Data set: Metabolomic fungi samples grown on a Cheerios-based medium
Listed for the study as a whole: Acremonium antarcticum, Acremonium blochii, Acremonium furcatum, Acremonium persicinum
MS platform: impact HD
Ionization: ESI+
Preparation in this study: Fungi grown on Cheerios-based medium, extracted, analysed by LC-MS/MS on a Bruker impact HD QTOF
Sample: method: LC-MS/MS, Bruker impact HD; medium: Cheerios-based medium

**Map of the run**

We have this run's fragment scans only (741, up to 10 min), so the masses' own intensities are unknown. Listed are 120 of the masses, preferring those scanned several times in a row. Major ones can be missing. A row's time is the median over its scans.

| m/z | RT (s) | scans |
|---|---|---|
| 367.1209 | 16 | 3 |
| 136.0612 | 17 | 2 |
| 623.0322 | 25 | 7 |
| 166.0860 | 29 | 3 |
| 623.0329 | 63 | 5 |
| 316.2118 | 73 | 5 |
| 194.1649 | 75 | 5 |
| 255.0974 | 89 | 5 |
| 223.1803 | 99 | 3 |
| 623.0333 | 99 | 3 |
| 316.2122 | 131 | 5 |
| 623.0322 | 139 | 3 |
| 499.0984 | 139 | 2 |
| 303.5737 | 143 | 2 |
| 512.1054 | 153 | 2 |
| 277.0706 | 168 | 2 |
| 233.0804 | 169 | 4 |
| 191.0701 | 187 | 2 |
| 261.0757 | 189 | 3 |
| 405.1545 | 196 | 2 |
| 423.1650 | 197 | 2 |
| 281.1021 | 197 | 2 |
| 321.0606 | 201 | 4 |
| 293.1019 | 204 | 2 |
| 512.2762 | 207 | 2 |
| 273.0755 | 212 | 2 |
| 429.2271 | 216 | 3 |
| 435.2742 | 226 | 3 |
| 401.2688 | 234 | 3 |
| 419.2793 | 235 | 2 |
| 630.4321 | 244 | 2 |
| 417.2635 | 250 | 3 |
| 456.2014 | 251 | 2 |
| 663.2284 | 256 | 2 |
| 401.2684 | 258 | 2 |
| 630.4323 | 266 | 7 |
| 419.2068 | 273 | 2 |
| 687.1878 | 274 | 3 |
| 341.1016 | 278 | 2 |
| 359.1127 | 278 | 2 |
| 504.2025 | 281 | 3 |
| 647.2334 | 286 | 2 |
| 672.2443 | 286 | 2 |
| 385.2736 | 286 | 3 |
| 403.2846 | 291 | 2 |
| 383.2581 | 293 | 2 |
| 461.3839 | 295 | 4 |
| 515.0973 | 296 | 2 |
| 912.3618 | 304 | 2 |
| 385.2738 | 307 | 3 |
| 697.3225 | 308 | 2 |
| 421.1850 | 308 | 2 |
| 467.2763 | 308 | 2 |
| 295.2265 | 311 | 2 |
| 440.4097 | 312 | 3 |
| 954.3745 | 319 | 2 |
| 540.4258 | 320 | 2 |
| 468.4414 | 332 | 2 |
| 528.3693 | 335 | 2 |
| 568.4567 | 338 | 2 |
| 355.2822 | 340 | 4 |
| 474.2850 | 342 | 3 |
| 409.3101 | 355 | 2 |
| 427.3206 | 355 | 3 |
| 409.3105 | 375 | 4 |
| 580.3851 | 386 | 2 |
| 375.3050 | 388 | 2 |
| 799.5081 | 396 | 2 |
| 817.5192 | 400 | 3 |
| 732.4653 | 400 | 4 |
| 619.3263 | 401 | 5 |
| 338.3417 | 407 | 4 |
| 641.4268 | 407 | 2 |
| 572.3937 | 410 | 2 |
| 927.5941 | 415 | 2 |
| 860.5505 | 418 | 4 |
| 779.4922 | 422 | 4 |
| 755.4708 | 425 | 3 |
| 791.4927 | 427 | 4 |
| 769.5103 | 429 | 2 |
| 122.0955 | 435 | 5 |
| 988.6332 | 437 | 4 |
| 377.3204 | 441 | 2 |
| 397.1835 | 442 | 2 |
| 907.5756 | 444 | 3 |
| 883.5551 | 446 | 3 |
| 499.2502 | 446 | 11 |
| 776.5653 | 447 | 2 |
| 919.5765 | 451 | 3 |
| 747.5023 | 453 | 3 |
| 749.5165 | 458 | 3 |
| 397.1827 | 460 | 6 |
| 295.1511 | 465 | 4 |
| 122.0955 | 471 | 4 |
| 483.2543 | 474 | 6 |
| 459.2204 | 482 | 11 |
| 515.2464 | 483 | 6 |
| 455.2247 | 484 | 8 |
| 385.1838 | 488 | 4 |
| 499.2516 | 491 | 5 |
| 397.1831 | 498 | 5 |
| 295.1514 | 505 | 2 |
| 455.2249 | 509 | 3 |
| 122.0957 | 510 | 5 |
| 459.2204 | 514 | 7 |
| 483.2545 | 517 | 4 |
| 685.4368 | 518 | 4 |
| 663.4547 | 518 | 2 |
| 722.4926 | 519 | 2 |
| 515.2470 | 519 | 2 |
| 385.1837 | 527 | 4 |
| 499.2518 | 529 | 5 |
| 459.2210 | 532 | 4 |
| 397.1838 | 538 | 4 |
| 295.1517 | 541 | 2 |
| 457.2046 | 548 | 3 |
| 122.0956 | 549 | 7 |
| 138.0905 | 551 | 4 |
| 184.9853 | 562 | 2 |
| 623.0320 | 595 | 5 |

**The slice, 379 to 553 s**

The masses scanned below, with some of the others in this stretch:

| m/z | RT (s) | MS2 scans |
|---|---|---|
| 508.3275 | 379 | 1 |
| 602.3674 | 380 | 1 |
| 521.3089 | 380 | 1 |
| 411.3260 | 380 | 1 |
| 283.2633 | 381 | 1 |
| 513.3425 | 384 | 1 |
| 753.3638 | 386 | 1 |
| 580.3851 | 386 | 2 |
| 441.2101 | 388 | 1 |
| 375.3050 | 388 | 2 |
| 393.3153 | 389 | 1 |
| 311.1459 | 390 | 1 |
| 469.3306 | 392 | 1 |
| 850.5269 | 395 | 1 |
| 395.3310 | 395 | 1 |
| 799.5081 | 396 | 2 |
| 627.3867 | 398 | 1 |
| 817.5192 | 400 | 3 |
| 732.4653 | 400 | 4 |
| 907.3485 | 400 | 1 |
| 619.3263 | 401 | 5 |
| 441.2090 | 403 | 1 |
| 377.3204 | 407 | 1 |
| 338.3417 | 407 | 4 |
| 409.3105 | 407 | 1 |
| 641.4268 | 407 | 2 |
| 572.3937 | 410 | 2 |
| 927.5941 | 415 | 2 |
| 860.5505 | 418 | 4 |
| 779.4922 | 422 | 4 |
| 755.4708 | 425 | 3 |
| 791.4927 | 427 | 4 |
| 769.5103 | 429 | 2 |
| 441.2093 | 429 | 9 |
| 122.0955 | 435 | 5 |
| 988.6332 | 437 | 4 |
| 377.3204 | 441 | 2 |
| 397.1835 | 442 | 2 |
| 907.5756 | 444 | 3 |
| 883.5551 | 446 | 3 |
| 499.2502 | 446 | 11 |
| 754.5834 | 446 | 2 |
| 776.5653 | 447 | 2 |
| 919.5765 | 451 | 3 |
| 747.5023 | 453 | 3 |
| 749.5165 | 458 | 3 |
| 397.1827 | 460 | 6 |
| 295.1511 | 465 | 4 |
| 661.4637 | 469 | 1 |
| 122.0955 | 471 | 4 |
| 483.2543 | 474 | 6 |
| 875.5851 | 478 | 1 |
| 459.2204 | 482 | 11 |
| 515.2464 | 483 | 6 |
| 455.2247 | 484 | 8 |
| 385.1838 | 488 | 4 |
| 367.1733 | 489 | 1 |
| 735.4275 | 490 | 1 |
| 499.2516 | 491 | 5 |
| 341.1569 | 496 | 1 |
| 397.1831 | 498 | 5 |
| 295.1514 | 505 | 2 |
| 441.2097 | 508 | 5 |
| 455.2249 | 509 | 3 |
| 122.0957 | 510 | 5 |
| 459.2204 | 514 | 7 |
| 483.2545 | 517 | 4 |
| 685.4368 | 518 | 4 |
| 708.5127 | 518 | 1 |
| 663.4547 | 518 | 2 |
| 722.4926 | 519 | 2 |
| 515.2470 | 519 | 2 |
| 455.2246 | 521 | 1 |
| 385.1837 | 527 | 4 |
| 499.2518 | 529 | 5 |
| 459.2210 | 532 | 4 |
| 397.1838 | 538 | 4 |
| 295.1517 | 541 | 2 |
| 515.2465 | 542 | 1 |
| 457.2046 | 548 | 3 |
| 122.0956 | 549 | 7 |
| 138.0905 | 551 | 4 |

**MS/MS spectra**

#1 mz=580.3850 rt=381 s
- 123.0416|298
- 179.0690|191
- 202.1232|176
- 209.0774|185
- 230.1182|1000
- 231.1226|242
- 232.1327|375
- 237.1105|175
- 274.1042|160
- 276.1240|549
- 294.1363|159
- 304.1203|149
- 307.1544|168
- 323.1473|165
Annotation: No annotation.

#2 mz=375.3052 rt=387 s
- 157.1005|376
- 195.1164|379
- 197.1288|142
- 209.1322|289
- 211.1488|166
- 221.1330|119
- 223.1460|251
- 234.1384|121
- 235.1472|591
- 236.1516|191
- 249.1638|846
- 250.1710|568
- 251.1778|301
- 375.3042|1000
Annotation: Ion formula probably C28H39+. This ion alone may not settle the call.
Peak assignments:
- 157.1005 C12H13+
- 195.1164 C15H15+
- 209.1322 C16H17+
- 234.1384 C18H18+•
- 235.1472 C18H19+
- 249.1638 C19H21+
- 250.1710 C19H22+•
- 251.1778 C19H23+
- 375.3042 C28H39+ precursor

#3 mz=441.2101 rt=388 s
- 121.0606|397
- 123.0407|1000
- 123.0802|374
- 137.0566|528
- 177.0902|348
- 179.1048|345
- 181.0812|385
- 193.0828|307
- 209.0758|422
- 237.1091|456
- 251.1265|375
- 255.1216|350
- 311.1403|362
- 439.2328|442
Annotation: Likely formula C20H34O9 ([M+Na]+, ion C20H34NaO9+).
Peak assignments:
- 123.0802 C8H11O+
- 137.0566 C6H10NaO2+
- 177.0902 C11H13O2+
- 193.0828 C9H14NaO3+
- 237.1091 C11H18NaO4+
- 251.1265 C14H19O4+
- 255.1216 C13H19O5+

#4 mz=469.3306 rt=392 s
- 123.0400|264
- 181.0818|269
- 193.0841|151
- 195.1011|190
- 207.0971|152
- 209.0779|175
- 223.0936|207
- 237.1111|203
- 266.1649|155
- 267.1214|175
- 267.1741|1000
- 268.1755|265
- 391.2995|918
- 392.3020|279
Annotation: The ion is C30H45O4+.
Peak assignments:
- 195.1011 C11H15O3+
- 237.1111 C13H17O4+
- 266.1649 C19H22O+•
- 267.1741 C19H23O+
- 391.2995 C28H39O+

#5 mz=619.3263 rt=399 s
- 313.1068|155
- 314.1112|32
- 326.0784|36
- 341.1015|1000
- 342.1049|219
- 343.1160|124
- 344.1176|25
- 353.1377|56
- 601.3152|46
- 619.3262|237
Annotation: Level 4: C31H39FN10O3 | [M+H]+.
Peak assignments:
- 601.3152 C31H38FN10O2+
- 619.3262 C31H40FN10O3+ precursor

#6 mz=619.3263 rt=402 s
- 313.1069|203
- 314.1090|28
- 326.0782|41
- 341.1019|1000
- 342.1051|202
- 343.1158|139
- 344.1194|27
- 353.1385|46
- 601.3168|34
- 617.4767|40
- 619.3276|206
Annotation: Ranked ion formulas (unconfirmed): C32H52NaO8S+, score 0.12.

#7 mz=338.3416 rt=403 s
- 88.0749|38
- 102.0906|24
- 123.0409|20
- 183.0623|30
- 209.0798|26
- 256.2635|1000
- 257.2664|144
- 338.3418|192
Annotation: Likely formula C22H43NO ([M+H]+, ion C22H44NO+). A better scan would help confirm this.
Peak assignments:
- 256.2635 C16H34NO+
- 338.3418 C22H44NO+ precursor

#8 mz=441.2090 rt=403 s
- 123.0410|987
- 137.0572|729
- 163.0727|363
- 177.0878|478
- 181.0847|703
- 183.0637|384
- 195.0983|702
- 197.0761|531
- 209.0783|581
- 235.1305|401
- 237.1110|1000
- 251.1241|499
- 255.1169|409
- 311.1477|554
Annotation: Likely formula C20H34O9 ([M+Na]+, ion C20H34NaO9+). A better scan would help confirm this.
Peak assignments:
- 137.0572 C6H10NaO2+
- 163.0727 C8H12NaO2+
- 177.0878 C9H14NaO2+
- 181.0847 C10H13O3+
- 183.0637 C9H11O4+
- 195.0983 C9H16NaO3+
- 209.0783 C9H14NaO4+
- 235.1305 C12H20NaO3+
- 237.1110 C13H17O4+
- 251.1241 C12H20NaO4+
- 311.1477 C16H23O6+

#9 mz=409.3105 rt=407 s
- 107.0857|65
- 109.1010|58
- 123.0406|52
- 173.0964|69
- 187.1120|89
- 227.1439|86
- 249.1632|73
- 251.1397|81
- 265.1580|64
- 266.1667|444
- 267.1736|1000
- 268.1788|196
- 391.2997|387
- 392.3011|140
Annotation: Likely formula C28H40O2 ([M+H]+, ion C28H41O2+). A better scan would help confirm this.
Ranked candidates for C28H40O2 [M+H]+:
- 0.10 CC(C)C(C)C=CC(C)C1CCC2C3=C(CCC21C)C1(C)CCC(=O)CC1=CC3=O (in silico)
- 0.07 CC(C)=CCCC(C)=CCCC(C)=CCCC1(C)C=Cc2cc(O)c(C)c(C)c2O1
- 0.83 none of these
Peak assignments:
- 107.0857 C8H11+
- 109.1010 C8H13+
- 173.0964 C12H13O+
- 187.1120 C13H15O+
- 249.1632 C19H21+
- 265.1580 C19H21O+
- 267.1736 C19H23O+
- 391.2997 C28H39O+

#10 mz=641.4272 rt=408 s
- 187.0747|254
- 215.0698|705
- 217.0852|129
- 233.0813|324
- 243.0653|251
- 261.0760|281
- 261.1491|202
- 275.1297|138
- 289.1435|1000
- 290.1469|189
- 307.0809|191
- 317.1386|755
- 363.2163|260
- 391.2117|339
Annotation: Ion formula probably C35H61O10+. This ion alone may not settle the call.

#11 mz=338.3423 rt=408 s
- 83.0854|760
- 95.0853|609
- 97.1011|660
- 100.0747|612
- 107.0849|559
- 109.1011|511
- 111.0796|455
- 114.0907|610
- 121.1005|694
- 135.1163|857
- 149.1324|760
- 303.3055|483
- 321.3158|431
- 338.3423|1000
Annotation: Tentatively the lipid FA 22:1 amide (C22H43NO, [M+H]+).
Peak assignments:
- 83.0854 C6H11+
- 95.0853 C7H11+
- 97.1011 C7H13+
- 100.0747 C5H10NO+
- 107.0849 C8H11+
- 109.1011 C8H13+
- 111.0796 C7H11O+
- 114.0907 C6H12NO+
- 121.1005 C9H13+
- 135.1163 C10H15+
- 149.1324 C11H17+
- 338.3423 C22H44NO+ precursor

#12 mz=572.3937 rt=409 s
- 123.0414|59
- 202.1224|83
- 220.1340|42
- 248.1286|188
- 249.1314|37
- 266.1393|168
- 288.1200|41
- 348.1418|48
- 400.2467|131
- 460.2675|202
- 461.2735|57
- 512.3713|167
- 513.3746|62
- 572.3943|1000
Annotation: Neutral losses: C2H4O2 to 512.3713.

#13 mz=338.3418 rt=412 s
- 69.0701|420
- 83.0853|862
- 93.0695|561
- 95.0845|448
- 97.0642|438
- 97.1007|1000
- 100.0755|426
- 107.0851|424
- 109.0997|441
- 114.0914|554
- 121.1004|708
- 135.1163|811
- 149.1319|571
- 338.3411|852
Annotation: The ion is C22H44NO+. Likely class: Fatty Acyls.
Peak assignments:
- 69.0701 C5H9+
- 83.0853 C6H11+
- 93.0695 C7H9+
- 95.0845 C7H11+
- 97.0642 C6H9O+
- 97.1007 C7H13+
- 100.0755 C5H10NO+
- 107.0851 C8H11+
- 114.0914 C6H12NO+
- 121.1004 C9H13+
- 135.1163 C10H15+
- 149.1319 C11H17+
- 338.3411 C22H44NO+ precursor

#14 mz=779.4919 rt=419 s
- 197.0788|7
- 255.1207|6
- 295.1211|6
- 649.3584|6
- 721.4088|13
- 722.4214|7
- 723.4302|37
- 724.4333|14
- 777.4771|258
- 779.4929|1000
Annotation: Ion formula probably C43H71O12+. This ion alone may not settle the call.

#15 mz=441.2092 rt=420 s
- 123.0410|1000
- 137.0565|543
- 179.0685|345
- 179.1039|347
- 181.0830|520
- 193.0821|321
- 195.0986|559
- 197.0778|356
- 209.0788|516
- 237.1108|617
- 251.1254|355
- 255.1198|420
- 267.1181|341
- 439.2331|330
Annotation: Likely formula C20H34O9 ([M+Na]+, ion C20H34NaO9+). A better scan would help confirm this.
Peak assignments:
- 137.0565 C6H10NaO2+
- 179.1039 C9H16NaO2+
- 181.0830 C8H14NaO3+
- 193.0821 C9H14NaO3+
- 195.0986 C9H16NaO3+
- 197.0778 C8H14NaO4+
- 237.1108 C13H17O4+
- 251.1254 C12H20NaO4+
- 255.1198 C11H20NaO5+
- 267.1181 C12H20NaO5+

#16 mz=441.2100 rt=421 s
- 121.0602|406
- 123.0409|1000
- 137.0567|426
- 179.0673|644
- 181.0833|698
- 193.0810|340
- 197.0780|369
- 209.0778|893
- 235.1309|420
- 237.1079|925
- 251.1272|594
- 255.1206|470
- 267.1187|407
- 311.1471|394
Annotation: Likely formula C20H34O9 ([M+Na]+, ion C20H34NaO9+). A better scan would help confirm this.
Peak assignments:
- 137.0567 C6H10NaO2+
- 179.0673 C8H12NaO3+
- 181.0833 C8H14NaO3+
- 197.0780 C8H14NaO4+
- 209.0778 C9H14NaO4+
- 237.1079 C11H18NaO4+
- 251.1272 C14H19O4+
- 255.1206 C13H19O5+
- 267.1187 C12H20NaO5+
- 311.1471 C16H23O6+

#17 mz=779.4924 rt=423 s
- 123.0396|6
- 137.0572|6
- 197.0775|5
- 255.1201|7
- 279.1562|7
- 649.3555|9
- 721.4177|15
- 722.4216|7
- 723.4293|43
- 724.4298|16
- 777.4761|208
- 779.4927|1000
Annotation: Ion formula probably C43H71O12+. This ion alone may not settle the call.

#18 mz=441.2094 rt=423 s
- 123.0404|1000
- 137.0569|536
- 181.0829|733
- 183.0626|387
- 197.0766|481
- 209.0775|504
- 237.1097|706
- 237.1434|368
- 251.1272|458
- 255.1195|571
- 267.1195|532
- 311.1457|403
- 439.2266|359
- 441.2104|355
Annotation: Ion formula probably C22H33O9+. A better scan would help confirm this. Much of the strong signal is not assigned to this ion.

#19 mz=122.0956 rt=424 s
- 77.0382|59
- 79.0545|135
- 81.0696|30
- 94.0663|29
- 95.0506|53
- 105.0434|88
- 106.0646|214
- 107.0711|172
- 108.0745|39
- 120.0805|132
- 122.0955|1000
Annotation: Likely formula C8H11N ([M+H]+, ion C8H12N+).

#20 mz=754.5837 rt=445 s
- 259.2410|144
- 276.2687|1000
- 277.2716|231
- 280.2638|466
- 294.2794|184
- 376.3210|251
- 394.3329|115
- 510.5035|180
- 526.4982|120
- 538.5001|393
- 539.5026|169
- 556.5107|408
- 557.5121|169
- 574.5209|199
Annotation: Likely formula C43H79NO9 ([M+H]+, ion C43H80NO9+).
Peak assignments:
- 259.2410 C19H31+
- 276.2687 C19H34N+
- 376.3210 C24H42NO2+
- 510.5035 C36H64N+
- 526.4982 C36H64NO+

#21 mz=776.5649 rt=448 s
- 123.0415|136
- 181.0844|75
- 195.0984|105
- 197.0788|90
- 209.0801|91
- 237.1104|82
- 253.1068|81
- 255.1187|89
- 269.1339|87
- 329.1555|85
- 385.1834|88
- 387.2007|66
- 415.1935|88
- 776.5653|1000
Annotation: Appears at about the same time as scan 20, and together they fit one molecule, C43H79NO9, as [M+H]+ there and [M+Na]+ here. Likely the lipid HexCer 37:3;O3 (C43H79NO9, [M+Na]+). This ion alone may not settle the call.
Peak assignments:
- 181.0844 C10H13O3+
- 195.0984 C9H16NaO3+
- 209.0801 C11H13O4+
- 237.1104 C13H17O4+
- 253.1068 C13H17O5+
- 255.1187 C11H20NaO5+
- 269.1339 C12H22NaO5+
- 329.1555 C14H26NaO7+
- 387.2007 C19H31O8+
- 776.5653 C43H79NNaO9+ precursor

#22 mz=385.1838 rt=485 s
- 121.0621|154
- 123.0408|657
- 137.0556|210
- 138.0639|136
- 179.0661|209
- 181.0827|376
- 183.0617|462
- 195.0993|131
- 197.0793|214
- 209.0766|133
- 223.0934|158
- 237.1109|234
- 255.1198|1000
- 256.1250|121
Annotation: Ion formula probably C17H30NaO8+.
Peak assignments:
- 121.0621 C6H10NaO+
- 181.0827 C8H14NaO3+
- 183.0617 C7H12NaO4+
- 195.0993 C9H16NaO3+
- 197.0793 C10H13O4+
- 209.0766 C9H14NaO4+
- 223.0934 C10H16NaO4+
- 255.1198 C11H20NaO5+

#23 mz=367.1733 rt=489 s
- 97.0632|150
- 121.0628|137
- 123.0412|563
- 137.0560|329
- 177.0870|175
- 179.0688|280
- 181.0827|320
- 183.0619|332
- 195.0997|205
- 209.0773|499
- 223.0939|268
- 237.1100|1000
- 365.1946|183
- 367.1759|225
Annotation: Ion formula probably C17H28NaO7+. This spectrum alone may not be enough to confirm it.
Peak assignments:
- 121.0628 C6H10NaO+
- 137.0560 C6H10NaO2+
- 177.0870 C9H14NaO2+
- 179.0688 C10H11O3+
- 181.0827 C8H14NaO3+
- 183.0619 C7H12NaO4+
- 209.0773 C9H14NaO4+
- 223.0939 C10H16NaO4+

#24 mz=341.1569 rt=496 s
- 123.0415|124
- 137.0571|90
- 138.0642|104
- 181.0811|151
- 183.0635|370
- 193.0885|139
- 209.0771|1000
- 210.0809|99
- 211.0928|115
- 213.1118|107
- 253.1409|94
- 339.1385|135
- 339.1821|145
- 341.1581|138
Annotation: Ion formula probably C15H26NaO7+. This spectrum alone may not be enough to confirm it.
Peak assignments:
- 137.0571 C6H10NaO2+
- 183.0635 C9H11O4+
- 209.0771 C9H14NaO4+
- 211.0928 C9H16NaO4+
- 213.1118 C11H17O4+
- 253.1409 C12H22NaO4+
- 341.1581 C15H26NaO7+ precursor

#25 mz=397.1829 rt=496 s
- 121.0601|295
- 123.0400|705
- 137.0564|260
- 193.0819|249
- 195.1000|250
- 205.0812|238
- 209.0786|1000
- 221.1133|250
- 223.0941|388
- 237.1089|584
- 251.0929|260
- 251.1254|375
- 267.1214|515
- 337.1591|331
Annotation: The ion is C18H30NaO8+. A better scan would help confirm this.

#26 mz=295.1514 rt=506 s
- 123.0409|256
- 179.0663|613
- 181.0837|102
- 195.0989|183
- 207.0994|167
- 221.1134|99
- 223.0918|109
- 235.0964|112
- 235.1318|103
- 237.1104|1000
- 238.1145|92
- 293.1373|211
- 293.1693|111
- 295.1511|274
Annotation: Ion formula probably C14H24NaO5+.

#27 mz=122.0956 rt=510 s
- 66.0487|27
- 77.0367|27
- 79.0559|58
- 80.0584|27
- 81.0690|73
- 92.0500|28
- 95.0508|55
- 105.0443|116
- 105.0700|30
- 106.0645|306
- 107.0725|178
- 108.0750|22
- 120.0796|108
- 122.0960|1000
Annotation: Likely formula C8H11N ([M+H]+, ion C8H12N+).
Ranked candidates for C8H11N [M+H]+:
- 0.21 2,4,6-Trimethylpyridine, Cc1cc(C)nc(C)c1
- 0.04 3,5-Xylidine, Cc1cc(C)cc(N)c1
- 0.03 2,3-Xylidine, Cc1cccc(N)c1C
- 0.03 2,4-Dimethylaniline, Cc1ccc(N)c(C)c1
- 0.69 none of these
Peak assignments:
- 81.0690 C6H9+
- 92.0500 C6H6N+
- 105.0700 C8H9+
- 106.0645 C7H8N+
- 107.0725 C7H9N+•
- 122.0960 C8H12N+ precursor

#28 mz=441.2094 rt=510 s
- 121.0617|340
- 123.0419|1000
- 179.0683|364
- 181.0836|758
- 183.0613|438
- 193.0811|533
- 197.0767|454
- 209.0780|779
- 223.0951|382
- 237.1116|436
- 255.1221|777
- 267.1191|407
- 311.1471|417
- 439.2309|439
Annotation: Likely formula C20H34O9 ([M+Na]+, ion C20H34NaO9+). A better scan would help confirm this.
Peak assignments:
- 121.0617 C6H10NaO+
- 181.0836 C8H14NaO3+
- 183.0613 C7H12NaO4+
- 197.0767 C8H14NaO4+
- 209.0780 C9H14NaO4+
- 223.0951 C12H15O4+
- 237.1116 C13H17O4+
- 255.1221 C13H19O5+
- 267.1191 C12H20NaO5+
- 311.1471 C16H23O6+

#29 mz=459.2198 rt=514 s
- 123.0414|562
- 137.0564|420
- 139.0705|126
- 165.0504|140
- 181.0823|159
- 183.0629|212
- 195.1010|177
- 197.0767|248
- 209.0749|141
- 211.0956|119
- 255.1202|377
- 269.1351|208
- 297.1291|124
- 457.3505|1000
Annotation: Reads as magnesium adduct ion (MgC16H38N3O8Cl+).

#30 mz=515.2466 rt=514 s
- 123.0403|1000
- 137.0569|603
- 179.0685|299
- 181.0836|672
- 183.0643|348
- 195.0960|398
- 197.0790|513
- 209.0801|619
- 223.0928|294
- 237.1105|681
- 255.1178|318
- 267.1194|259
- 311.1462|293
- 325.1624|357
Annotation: Ion formula probably C23H40NaO11+. A better scan would help confirm this.
Peak assignments:
- 137.0569 C6H10NaO2+
- 181.0836 C8H14NaO3+
- 183.0643 C9H11O4+
- 209.0801 C11H13O4+
- 223.0928 C10H16NaO4+
- 237.1105 C13H17O4+
- 267.1194 C12H20NaO5+
- 311.1462 C14H24NaO6+
- 325.1624 C17H25O6+

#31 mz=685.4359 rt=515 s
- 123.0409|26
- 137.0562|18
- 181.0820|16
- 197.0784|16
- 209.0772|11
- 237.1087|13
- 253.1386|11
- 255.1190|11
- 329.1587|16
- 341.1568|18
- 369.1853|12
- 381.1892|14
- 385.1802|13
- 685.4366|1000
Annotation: The ion is C42H63NaO4P+. This ion alone may not settle the call.

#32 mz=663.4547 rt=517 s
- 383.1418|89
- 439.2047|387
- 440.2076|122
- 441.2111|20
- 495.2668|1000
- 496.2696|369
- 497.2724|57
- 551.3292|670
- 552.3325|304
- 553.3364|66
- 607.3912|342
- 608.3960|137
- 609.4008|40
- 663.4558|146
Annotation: The ion is C42H64O4P+.

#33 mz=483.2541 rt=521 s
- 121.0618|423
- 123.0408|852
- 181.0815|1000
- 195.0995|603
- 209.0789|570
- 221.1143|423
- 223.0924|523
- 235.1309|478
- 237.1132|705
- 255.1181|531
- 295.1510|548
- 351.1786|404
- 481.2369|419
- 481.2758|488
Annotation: Ion formula probably C23H40NaO9+. A better scan would help confirm this.
Peak assignments:
- 121.0618 C6H10NaO+
- 221.1143 C11H18NaO3+
- 223.0924 C10H16NaO4+
- 235.1309 C14H19O3+
- 295.1510 C14H24NaO5+

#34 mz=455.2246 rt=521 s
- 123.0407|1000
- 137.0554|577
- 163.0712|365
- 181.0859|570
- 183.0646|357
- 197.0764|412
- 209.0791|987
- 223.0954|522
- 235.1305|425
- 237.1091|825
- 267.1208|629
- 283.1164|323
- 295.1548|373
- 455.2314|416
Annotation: Likely formula C21H36O9 ([M+Na]+, ion C21H36NaO9+).
Peak assignments:
- 181.0859 C10H13O3+
- 183.0646 C9H11O4+
- 209.0791 C11H13O4+
- 223.0954 C12H15O4+
- 235.1305 C12H20NaO3+
- 237.1091 C11H18NaO4+
- 267.1208 C14H19O5+
- 283.1164 C14H19O6+

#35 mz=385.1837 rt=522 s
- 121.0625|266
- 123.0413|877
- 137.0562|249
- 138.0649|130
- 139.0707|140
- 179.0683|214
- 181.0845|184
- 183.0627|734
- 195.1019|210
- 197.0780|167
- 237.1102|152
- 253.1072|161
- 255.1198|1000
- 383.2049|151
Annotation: Ion formula probably C17H30NaO8+.
Peak assignments:
- 121.0625 C6H10NaO+
- 137.0562 C6H10NaO2+
- 181.0845 C10H13O3+
- 183.0627 C7H12NaO4+
- 197.0780 C8H14NaO4+
- 255.1198 C11H20NaO5+

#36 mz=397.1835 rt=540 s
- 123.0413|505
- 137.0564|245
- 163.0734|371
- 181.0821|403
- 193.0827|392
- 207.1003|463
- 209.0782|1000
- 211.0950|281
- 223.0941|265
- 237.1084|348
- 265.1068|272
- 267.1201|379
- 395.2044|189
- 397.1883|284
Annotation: Likely formula C18H30O8 ([M+Na]+, ion C18H30NaO8+). A better scan would help confirm this.
Peak assignments:
- 137.0564 C6H10NaO2+
- 181.0821 C8H14NaO3+
- 193.0827 C9H14NaO3+
- 207.1003 C12H15O3+
- 209.0782 C9H14NaO4+
- 211.0950 C11H15O4+
- 223.0941 C10H16NaO4+
- 237.1084 C11H18NaO4+
- 267.1201 C12H20NaO5+

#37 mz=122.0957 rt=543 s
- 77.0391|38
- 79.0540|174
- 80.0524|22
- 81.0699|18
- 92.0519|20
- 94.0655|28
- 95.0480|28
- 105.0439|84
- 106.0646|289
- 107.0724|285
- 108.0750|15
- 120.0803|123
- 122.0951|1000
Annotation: Likely formula C8H11N ([M+H]+, ion C8H12N+).
Ranked candidates for C8H11N [M+H]+:
- 0.21 2,4,6-Trimethylpyridine, Cc1cc(C)nc(C)c1
- 0.04 3,5-Xylidine, Cc1cc(C)cc(N)c1
- 0.03 2,3-Xylidine, Cc1cccc(N)c1C
- 0.03 2,4-Dimethylaniline, Cc1ccc(N)c(C)c1
- 0.69 none of these
Peak assignments:
- 77.0391 C6H5+
- 79.0540 C6H7+
- 81.0699 C6H9+
- 94.0655 C6H8N+
- 106.0646 C7H8N+
- 107.0724 C7H9N+•
- 122.0951 C8H12N+ precursor

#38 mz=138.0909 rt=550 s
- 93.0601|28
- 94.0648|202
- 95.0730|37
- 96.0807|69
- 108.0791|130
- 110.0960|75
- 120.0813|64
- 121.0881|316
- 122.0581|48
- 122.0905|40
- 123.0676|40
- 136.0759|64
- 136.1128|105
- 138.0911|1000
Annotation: Likely formula C8H11NO ([M+H]+, ion C8H12NO+).
Peak assignments:
- 94.0648 C6H8N+
- 96.0807 C6H10N+
- 110.0960 C7H12N+
- 120.0813 C8H10N+
- 121.0881 C8H11N+•
- 123.0676 C7H9NO+•
- 138.0911 C8H12NO+ precursor

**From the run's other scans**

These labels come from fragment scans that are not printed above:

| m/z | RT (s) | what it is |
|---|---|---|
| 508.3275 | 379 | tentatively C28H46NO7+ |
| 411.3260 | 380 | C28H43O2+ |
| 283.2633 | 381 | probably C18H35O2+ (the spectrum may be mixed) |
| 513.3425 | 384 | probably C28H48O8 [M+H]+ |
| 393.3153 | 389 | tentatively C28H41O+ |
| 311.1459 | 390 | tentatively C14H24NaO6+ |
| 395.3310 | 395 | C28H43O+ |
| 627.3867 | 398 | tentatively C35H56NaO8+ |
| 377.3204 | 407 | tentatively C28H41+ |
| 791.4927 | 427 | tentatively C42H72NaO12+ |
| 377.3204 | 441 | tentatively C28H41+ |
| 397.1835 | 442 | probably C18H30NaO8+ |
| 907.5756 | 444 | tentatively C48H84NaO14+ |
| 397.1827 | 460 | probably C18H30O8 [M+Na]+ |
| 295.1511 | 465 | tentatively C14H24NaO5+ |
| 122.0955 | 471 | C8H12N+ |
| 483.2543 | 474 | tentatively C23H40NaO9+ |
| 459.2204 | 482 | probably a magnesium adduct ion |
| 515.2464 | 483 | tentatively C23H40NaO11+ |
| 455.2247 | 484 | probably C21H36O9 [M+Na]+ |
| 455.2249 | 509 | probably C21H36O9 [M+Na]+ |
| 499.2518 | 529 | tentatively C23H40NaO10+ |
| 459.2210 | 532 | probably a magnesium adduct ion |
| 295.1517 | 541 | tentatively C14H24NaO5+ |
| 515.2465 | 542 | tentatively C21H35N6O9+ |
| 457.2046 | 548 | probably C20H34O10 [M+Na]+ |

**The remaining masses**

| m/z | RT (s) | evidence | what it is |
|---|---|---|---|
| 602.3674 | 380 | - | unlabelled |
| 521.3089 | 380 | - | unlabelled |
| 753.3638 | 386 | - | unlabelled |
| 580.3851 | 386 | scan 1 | unlabelled |
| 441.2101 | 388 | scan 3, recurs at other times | probably C20H34O9 [M+Na]+ (perhaps background, or a peak's tail) |
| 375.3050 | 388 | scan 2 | tentatively C28H39+ |
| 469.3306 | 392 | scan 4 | C30H45O4+ |
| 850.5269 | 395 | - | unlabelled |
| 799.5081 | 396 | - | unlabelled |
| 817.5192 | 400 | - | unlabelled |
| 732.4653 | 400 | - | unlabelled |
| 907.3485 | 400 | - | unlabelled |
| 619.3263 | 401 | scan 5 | probably C31H39FN10O3 [M+H]+ |
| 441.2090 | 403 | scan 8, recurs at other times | probably C20H34O9 [M+Na]+ (perhaps background, or a peak's tail) |
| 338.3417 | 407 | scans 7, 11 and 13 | tentatively FA 22:1 amide, C22H43NO [M+H]+, usually a lab contaminant |
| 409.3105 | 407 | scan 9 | probably C28H40O2 [M+H]+ |
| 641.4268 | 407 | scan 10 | tentatively C35H61O10+ |
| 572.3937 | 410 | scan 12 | unlabelled |
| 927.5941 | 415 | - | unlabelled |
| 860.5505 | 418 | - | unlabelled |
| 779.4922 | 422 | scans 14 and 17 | tentatively C43H71O12+ |
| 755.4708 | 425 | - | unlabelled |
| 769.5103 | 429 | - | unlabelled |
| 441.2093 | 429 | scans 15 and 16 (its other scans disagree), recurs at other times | probably C20H34O9 [M+Na]+ (perhaps background, or a peak's tail) |
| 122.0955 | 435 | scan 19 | probably C8H11N [M+H]+ |
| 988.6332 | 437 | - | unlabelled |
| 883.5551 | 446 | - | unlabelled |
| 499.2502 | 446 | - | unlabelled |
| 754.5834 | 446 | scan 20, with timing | probably [M+H]+ of the molecule that gives 776.5653 (likely HexCer 37:3;O3) |
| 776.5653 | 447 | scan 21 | likely HexCer 37:3;O3, C43H79NO9 [M+Na]+ |
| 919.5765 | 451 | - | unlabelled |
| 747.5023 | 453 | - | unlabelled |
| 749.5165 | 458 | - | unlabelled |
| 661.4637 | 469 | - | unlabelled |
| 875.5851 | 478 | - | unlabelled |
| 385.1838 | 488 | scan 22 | tentatively C17H30NaO8+ |
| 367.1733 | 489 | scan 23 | tentatively C17H28NaO7+ |
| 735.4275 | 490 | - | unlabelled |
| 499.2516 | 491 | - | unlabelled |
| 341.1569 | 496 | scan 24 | tentatively C15H26NaO7+ |
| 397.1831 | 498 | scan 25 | probably C18H30NaO8+ |
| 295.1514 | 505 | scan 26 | tentatively C14H24NaO5+ |
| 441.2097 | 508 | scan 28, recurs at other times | probably C20H34O9 [M+Na]+ (perhaps background, or a peak's tail) |
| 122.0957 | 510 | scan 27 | probably C8H11N [M+H]+ |
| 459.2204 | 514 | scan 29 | probably a magnesium adduct ion |
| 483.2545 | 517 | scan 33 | tentatively C23H40NaO9+ |
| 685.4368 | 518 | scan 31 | probably C42H63NaO4P+ |
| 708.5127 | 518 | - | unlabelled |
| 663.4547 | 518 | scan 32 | probably C42H64O4P+ |
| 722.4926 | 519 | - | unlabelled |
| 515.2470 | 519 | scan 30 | tentatively C23H40NaO11+ |
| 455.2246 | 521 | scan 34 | probably C21H36O9 [M+Na]+ |
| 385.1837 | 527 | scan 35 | tentatively C17H30NaO8+ |
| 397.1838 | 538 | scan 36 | probably C18H30O8 [M+Na]+ |
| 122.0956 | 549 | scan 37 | probably C8H11N [M+H]+ |
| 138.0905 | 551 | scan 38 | probably C8H11NO [M+H]+ |

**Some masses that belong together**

- At 447 s, 2 masses probably come from one molecule, likely HexCer 37:3;O3 (C43H79NO9): 776.5653 [M+Na]+ and 754.5834 [M+H]+.